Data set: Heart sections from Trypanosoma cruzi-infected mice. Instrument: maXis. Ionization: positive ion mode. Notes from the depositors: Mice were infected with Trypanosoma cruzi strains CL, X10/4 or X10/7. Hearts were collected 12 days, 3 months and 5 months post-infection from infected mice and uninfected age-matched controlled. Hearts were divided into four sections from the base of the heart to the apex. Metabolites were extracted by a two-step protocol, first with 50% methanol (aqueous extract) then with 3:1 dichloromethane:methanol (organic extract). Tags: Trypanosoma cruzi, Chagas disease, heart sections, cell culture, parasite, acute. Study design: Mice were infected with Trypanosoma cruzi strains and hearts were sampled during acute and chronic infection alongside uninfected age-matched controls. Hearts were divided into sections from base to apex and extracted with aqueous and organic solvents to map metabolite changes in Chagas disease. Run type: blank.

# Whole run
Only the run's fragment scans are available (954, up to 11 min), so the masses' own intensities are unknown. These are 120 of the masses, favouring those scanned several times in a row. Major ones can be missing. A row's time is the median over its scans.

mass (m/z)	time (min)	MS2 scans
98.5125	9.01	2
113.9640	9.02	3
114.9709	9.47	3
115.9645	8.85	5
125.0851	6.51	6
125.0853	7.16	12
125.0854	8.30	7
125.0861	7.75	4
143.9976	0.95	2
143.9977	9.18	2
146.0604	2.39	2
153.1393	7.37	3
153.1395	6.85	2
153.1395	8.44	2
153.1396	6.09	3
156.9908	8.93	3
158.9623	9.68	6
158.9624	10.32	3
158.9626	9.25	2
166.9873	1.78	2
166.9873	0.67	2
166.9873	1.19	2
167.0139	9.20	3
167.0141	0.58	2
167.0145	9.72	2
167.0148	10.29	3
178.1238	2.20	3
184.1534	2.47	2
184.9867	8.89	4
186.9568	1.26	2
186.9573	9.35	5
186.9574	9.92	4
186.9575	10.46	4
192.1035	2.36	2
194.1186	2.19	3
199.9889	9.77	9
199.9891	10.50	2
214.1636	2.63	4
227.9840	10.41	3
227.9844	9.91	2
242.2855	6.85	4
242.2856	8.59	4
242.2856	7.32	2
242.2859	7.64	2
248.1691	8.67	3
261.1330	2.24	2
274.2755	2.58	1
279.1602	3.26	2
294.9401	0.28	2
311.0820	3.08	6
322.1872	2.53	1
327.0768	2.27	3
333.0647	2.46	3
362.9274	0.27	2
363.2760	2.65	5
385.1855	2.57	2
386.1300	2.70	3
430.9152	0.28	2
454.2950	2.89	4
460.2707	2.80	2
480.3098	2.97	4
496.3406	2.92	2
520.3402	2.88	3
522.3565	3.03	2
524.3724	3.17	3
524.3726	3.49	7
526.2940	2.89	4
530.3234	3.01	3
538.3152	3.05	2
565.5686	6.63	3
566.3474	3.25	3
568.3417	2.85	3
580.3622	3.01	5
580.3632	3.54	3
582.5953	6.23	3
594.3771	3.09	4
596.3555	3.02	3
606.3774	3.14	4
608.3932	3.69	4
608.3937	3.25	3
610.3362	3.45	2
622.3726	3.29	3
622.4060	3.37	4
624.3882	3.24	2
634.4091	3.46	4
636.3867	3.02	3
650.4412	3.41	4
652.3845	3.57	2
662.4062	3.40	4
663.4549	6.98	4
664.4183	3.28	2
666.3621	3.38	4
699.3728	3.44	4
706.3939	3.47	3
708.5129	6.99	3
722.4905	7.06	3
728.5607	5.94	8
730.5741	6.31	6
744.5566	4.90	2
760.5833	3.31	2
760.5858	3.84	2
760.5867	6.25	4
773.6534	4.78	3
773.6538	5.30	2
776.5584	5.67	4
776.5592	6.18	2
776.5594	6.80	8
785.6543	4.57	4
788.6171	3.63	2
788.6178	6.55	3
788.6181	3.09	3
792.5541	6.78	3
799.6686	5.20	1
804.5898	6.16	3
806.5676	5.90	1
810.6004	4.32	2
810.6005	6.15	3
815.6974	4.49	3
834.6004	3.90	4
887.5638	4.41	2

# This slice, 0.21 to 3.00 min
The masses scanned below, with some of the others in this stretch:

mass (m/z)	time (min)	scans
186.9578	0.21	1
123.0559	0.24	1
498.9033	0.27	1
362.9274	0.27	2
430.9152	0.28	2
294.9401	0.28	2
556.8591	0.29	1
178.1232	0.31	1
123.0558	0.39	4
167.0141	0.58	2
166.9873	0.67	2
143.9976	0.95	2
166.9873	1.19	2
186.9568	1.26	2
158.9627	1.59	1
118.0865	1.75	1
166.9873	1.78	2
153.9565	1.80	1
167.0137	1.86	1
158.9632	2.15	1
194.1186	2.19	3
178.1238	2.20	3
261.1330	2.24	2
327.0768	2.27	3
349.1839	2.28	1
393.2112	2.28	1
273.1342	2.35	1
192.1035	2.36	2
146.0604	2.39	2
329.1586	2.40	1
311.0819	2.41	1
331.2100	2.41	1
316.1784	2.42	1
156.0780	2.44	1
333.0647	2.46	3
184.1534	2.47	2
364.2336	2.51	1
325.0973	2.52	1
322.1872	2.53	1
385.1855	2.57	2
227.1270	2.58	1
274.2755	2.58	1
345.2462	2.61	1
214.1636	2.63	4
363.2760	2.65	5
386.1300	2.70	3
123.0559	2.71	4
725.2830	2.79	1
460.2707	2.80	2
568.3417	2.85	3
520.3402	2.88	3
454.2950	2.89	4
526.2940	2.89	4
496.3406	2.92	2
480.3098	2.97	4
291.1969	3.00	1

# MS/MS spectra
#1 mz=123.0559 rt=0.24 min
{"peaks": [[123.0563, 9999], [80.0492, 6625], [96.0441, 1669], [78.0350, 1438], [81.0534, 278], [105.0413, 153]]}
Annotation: C6H6N2O, seen as [M+H]+; assigned to Nicotinamide, NC(=O)c1cccnc1.
Ranked candidates for C6H6N2O [M+H]+: Nicotinamide, NC(=O)c1cccnc1: 0.91 | not listed: 0.09
Annotated peaks: 78.0350 C5H4N+ loss of CH3NO | 80.0492 C5H6N+ loss of HNCO | 96.0441 C5H6NO+ loss of HCN | 123.0563 C6H7N2O+ (precursor)

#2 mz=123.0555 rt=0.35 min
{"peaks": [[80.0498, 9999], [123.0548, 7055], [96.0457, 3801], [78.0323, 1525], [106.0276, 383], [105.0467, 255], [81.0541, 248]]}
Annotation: C6H6N2O, seen as [M+H]+; assigned to Nicotinamide, NC(=O)c1cccnc1. Class: Pyridines and derivatives.
Ranked candidates for C6H6N2O [M+H]+: Nicotinamide, NC(=O)c1cccnc1: 0.91 | not listed: 0.09
Annotated peaks: 80.0498 C5H6N+ loss of HNCO | 96.0457 C5H6NO+ loss of HCN | 123.0548 C6H7N2O+ (precursor)

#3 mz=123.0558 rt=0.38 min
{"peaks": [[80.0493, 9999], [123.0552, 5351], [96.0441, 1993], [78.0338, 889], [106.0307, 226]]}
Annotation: C6H6N2O, seen as [M+H]+; assigned to Nicotinamide, NC(=O)c1cccnc1. Class: Pyridines and derivatives.
Ranked candidates for C6H6N2O [M+H]+: Nicotinamide, NC(=O)c1cccnc1: 0.90 | not listed: 0.10
Annotated peaks: 78.0338 C5H4N+ loss of CH3NO | 80.0493 C5H6N+ loss of HNCO | 96.0441 C5H6NO+ loss of HCN | 123.0552 C6H7N2O+ (precursor)

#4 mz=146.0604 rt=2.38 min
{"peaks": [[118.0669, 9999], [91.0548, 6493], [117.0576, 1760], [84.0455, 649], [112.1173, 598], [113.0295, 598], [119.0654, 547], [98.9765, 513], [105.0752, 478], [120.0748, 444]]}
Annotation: Composition C9H8NO+; not identified further. A better scan would help confirm this.

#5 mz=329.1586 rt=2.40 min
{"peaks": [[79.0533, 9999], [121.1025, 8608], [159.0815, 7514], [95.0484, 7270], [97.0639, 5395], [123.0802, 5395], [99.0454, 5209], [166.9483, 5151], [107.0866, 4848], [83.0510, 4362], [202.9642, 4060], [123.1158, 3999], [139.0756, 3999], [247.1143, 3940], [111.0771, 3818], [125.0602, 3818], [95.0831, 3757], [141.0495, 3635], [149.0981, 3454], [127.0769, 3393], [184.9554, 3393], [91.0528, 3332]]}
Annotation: Fragments with one fitting formula: 121.1025 C9H13+, 107.0866 C8H11+, 99.0454 C5H7O2+. No formula scored well. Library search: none.

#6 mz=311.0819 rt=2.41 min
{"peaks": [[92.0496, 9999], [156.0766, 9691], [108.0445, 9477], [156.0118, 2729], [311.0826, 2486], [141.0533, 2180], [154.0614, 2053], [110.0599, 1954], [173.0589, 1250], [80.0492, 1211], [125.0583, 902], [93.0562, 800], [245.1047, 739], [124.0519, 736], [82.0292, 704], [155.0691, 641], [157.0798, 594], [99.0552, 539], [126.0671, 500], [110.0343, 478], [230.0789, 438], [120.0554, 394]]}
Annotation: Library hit: Sulfadimethoxine; C12H14N4O4S; [M+H]+; COc1cc(NS(=O)(=O)c2ccc(N)cc2)nc(OC)n1.
Annotated peaks: 80.0492 C5H6N+ | 82.0292 C4H4NO+ | 92.0496 C6H6N+ from *c1ccc(N)cc1 | 99.0552 C4H7N2O+ | 108.0445 C6H6NO+ | 126.0671 C5H8N3O+ | 141.0533 C5H7N3O2+• | 154.0614 C6H8N3O2+ from *Nc1cc(OC)nc(OC)n1 | 156.0118 C6H6NO2S+ from *S(=O)(=O)c1ccc(N)cc1 | 156.0766 C6H10N3O2+ from *Nc1cc(OC)nc(OC)n1 | 245.1047 C12H13N4O2+ loss of H2O2S | 311.0826 C12H15N4O4S+ (precursor)

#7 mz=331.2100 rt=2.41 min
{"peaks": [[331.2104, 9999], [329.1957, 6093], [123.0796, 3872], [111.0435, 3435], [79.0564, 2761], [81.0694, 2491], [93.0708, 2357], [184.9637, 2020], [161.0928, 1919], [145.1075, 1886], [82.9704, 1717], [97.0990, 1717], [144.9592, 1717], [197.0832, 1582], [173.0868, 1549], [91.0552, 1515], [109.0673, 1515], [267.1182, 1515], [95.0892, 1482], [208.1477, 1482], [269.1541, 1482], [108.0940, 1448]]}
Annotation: Fragments with one fitting formula: 145.1075 C5H13N4O+, 93.0708 C7H9+, 91.0552 C7H7+. No formula scored well. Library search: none.

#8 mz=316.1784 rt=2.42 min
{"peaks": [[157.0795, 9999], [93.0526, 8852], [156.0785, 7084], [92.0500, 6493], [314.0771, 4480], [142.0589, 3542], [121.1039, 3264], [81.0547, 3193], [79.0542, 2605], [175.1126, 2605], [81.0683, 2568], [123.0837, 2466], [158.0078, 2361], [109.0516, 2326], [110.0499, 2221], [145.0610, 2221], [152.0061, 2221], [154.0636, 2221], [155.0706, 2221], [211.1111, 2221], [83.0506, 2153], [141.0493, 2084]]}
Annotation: Fragments with one fitting formula: 92.0500 C6H6N+, 79.0542 C6H7+. No formula scored well. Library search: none.

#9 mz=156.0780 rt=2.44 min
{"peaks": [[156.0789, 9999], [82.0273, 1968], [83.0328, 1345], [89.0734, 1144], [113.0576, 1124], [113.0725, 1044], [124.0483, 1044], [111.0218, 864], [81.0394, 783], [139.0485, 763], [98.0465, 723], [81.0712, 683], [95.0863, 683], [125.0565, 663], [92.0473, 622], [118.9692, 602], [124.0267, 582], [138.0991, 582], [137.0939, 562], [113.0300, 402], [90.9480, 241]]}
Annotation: Losses from the precursor: HNCO to 113.0725. Fragments with one fitting formula: 95.0863 C7H11+, 81.0712 C6H9+. No formula scored well. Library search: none.

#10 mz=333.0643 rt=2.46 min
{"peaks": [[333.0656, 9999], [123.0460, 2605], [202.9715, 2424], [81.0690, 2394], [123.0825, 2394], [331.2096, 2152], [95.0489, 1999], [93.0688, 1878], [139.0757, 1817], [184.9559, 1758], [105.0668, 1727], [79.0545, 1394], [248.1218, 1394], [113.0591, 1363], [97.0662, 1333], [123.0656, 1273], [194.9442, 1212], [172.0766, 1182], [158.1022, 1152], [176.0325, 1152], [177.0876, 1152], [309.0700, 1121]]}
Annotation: Appears at about the same time as scan 6, and together they fit one molecule, C12H14N4O4S, as [M+H]+ there and [M+Na]+ here. So this ion is probably C12H14N4NaO4S+.

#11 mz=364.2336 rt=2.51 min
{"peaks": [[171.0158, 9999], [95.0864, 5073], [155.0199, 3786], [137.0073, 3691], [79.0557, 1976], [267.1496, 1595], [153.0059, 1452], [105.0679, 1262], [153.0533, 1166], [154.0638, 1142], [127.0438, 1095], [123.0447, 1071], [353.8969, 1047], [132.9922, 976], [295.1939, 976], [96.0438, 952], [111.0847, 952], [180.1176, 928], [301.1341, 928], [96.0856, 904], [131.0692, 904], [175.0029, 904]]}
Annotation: Fragments with one fitting formula: 95.0864 C7H11+. No formula scored well. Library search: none.

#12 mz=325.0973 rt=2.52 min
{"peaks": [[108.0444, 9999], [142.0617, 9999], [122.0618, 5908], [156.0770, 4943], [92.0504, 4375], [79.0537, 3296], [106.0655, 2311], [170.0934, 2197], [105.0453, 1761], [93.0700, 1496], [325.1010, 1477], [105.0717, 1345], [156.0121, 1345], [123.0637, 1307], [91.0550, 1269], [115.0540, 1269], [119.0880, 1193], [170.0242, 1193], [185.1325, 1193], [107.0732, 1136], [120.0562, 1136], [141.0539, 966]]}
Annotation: C13H17N4O4S+; most likely C13H16N4O4S as [M+H]+. No structure assigned.
Annotated peaks: 79.0537 C6H7+ | 91.0550 C7H7+ | 92.0504 C6H6N+ | 93.0700 C7H9+ | 105.0453 C6H5N2+ | 106.0655 C7H8N+ | 107.0732 C7H9N+• | 108.0444 C6H6NO+ | 115.0540 C9H7+ | 120.0562 C6H6N3+ | 141.0539 C7H9O3+ | 142.0617 C5H8N3O2+ | 156.0121 C6H6NO2S+ | 156.0770 C6H10N3O2+ | 170.0934 C7H12N3O2+

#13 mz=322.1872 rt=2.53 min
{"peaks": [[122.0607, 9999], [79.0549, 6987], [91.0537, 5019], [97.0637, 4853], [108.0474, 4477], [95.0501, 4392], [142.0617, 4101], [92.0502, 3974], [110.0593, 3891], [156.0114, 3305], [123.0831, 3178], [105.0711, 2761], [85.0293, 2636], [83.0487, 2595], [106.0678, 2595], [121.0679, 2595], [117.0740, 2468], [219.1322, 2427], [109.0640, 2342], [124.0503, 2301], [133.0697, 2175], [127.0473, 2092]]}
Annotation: Fragments with one fitting formula: 105.0711 C8H9+, 95.0501 C6H7O+, 92.0502 C6H6N+, 85.0293 C4H5O2+, 79.0549 C6H7+. No formula scored well. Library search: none.

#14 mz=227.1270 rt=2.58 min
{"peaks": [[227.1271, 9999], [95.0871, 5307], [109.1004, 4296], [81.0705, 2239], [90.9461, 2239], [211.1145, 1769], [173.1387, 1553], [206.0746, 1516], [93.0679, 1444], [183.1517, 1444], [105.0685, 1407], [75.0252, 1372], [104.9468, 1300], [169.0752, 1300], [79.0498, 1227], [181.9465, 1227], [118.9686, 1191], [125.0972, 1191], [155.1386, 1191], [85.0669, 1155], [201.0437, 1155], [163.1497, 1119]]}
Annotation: Best ion formula, uncertain: C12H19O4+. Much of the strong signal is not assigned to this ion.

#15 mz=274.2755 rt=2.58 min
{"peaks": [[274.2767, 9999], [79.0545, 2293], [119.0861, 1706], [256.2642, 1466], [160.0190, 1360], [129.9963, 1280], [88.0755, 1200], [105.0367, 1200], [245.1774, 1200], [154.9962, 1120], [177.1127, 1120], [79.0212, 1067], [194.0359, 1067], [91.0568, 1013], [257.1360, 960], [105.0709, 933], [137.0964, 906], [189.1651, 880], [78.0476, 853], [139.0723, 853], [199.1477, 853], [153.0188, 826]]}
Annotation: Best ion formula, uncertain: C16H36NO2+.

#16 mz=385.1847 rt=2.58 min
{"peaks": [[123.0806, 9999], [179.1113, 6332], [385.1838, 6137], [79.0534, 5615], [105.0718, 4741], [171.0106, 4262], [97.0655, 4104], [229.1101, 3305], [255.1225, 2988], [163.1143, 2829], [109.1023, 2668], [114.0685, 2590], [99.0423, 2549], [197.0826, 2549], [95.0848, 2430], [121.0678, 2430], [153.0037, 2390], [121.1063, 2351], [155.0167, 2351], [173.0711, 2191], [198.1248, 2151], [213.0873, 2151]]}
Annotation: Fragments with one fitting formula: 109.1023 C8H13+, 97.0655 C6H9O+. No formula scored well. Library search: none.

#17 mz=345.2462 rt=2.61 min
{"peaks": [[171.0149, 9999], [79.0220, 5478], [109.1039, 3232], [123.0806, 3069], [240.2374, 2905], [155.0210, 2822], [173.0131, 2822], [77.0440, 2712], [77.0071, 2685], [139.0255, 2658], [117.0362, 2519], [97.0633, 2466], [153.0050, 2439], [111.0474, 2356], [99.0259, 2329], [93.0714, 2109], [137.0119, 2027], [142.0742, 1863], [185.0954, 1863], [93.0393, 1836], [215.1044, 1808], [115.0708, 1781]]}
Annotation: No formula scored well. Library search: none.

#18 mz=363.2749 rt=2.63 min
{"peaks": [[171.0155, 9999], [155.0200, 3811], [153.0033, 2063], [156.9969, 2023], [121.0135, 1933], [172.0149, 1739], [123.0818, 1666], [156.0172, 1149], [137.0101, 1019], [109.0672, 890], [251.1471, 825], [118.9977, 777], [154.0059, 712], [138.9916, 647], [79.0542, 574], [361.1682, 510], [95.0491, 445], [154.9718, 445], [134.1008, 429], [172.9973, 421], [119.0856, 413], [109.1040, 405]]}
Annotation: Fragments with one fitting formula: 123.0818 C8H11O+, 79.0542 C6H7+. No formula scored well. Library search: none.

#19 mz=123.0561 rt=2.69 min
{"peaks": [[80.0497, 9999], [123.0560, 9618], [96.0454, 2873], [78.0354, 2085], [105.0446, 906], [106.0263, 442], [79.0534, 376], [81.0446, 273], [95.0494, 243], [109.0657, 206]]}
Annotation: Likely Nicotinamide, NC(=O)c1cccnc1 (C6H6N2O, [M+H]+). Class: Pyridines and derivatives.
Ranked candidates for C6H6N2O [M+H]+: Nicotinamide, NC(=O)c1cccnc1: 0.90 | not listed: 0.10
Annotated peaks: 80.0497 C5H6N+ loss of HNCO | 96.0454 C5H6NO+ loss of HCN | 105.0446 C6H5N2+ loss of H2O | 123.0560 C6H7N2O+ (precursor)

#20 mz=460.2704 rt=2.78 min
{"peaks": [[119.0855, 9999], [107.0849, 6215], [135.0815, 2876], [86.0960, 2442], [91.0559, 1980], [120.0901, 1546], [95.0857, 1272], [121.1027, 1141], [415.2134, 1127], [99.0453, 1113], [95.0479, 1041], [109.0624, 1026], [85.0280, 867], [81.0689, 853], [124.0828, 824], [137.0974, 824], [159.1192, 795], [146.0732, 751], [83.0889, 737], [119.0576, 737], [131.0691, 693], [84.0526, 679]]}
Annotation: Best ion formula, uncertain: C26H38NO6+. A better scan would help confirm this.
Annotated peaks: 81.0689 C6H9+ | 85.0280 C4H5O2+ | 86.0960 C5H12N+ | 95.0857 C7H11+ | 99.0453 C5H7O2+ | 107.0849 C8H11+ | 119.0855 C9H11+ | 135.0815 C9H11O+ | 137.0974 C9H13O+ | 415.2134 C24H31O6+ loss of C2H7N

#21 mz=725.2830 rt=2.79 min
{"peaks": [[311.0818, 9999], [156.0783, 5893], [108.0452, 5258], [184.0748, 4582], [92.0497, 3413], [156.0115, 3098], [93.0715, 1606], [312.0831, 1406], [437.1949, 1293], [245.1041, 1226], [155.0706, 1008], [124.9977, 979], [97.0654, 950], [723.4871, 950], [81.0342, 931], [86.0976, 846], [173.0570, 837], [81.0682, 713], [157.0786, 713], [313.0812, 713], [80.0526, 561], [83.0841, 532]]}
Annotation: Fragments with one fitting formula: 108.0452 C6H6NO+, 92.0497 C6H6N+, 86.0976 C5H12N+, 81.0342 C5H5O+. No formula scored well. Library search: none.

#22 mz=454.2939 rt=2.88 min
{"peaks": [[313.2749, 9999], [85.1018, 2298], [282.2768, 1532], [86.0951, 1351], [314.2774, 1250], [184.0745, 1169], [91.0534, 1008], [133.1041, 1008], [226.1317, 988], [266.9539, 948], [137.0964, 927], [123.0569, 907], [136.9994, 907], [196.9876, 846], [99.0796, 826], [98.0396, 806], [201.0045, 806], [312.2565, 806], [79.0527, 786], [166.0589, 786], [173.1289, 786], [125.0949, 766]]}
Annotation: Best ion formula, uncertain: C21H45NO7P+. Class: Glycerophospholipids.
Annotated peaks: 85.1018 C6H13+ | 91.0534 C7H7+ | 99.0796 C6H11O+ | 136.9994 C3H6O4P+ | 137.0964 C9H13O+ | 313.2749 C19H37O3+

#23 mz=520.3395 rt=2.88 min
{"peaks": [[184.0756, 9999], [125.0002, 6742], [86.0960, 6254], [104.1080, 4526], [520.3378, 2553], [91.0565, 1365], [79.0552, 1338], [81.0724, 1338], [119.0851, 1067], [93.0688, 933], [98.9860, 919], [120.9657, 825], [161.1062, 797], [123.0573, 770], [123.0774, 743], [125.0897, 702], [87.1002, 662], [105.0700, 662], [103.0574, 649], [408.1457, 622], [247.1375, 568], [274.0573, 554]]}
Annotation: C26H51NO7P+; most likely C26H50NO7P as [M+H]+. No structure assigned.
Annotated peaks: 79.0552 C6H7+ | 86.0960 C5H12N+ | 93.0688 C7H9+ | 104.1080 C5H14NO+ | 105.0700 C8H9+ | 119.0851 C9H11+

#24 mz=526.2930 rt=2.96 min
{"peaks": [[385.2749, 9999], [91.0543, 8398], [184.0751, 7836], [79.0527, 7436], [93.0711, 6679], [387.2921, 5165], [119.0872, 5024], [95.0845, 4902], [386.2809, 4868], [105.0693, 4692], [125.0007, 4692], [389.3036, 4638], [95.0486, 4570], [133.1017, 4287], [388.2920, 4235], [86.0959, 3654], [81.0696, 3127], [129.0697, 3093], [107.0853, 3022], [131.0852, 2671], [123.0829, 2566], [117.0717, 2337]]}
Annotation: Best ion formula, uncertain: C27H45NO7P+.
Annotated peaks: 81.0696 C6H9+ | 86.0959 C5H12N+ | 91.0543 C7H7+ | 93.0711 C7H9+ | 95.0486 C6H7O+ | 95.0845 C7H11+ | 105.0693 C8H9+ | 107.0853 C8H11+ | 129.0697 C10H9+ | 131.0852 C10H11+ | 133.1017 C10H13+ | 385.2749 C25H37O3+ | 387.2921 C25H39O3+ | 389.3036 C25H41O3+

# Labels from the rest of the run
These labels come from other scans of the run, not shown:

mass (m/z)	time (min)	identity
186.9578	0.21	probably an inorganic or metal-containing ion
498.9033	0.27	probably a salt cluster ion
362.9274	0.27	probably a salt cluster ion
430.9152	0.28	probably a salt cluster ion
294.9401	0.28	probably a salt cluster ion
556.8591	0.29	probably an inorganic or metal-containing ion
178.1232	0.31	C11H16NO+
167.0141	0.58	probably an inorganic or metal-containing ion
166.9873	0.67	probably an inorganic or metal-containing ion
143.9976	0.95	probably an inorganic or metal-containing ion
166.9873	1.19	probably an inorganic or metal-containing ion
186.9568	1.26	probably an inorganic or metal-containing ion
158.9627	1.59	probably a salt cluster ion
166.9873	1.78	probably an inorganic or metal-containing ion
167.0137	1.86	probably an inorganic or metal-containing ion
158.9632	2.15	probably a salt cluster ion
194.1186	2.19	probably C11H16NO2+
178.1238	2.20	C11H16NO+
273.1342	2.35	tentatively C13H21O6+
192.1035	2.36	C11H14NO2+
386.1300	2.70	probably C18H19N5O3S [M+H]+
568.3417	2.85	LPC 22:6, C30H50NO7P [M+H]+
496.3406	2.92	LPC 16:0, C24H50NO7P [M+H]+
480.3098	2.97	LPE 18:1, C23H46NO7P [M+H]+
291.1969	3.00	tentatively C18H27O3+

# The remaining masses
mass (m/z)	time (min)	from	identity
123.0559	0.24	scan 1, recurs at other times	Nicotinamide, C6H6N2O [M+H]+ (perhaps background, or a peak's tail)
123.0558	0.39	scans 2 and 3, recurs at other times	Nicotinamide, C6H6N2O [M+H]+ (perhaps background, or a peak's tail)
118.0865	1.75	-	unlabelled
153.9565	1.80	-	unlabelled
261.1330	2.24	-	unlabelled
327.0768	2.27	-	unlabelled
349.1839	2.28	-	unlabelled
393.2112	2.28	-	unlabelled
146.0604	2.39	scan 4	probably C9H8NO+
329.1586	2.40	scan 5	unlabelled
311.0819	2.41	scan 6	putatively Sulfadimethoxine, C12H14N4O4S [M+H]+, often an added standard
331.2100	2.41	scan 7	unlabelled
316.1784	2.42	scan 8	unlabelled
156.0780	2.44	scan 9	unlabelled
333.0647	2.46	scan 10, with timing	probably [M+Na]+ of the molecule that gives 311.0819 (putatively Sulfadimethoxine), often an added standard
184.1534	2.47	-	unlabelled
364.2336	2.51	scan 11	unlabelled
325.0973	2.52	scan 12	probably C13H16N4O4S [M+H]+
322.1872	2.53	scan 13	unlabelled
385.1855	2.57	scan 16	unlabelled
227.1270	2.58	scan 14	tentatively C12H19O4+ (the spectrum may be mixed)
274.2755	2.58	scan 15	tentatively C16H36NO2+
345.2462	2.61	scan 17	unlabelled
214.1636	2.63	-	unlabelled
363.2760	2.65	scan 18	unlabelled
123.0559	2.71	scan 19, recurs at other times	likely Nicotinamide, C6H6N2O [M+H]+ (perhaps background, or a peak's tail)
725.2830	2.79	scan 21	unlabelled
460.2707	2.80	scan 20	tentatively C26H38NO6+
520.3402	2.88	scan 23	probably C26H50NO7P [M+H]+
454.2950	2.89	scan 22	tentatively C21H45NO7P+
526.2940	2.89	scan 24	tentatively C27H45NO7P+

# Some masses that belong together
- At 2.41 min, 2 masses probably come from one molecule, putatively Sulfadimethoxine (C12H14N4O4S), often an added standard: 311.0819 [M+H]+ and 333.0647 [M+Na]+.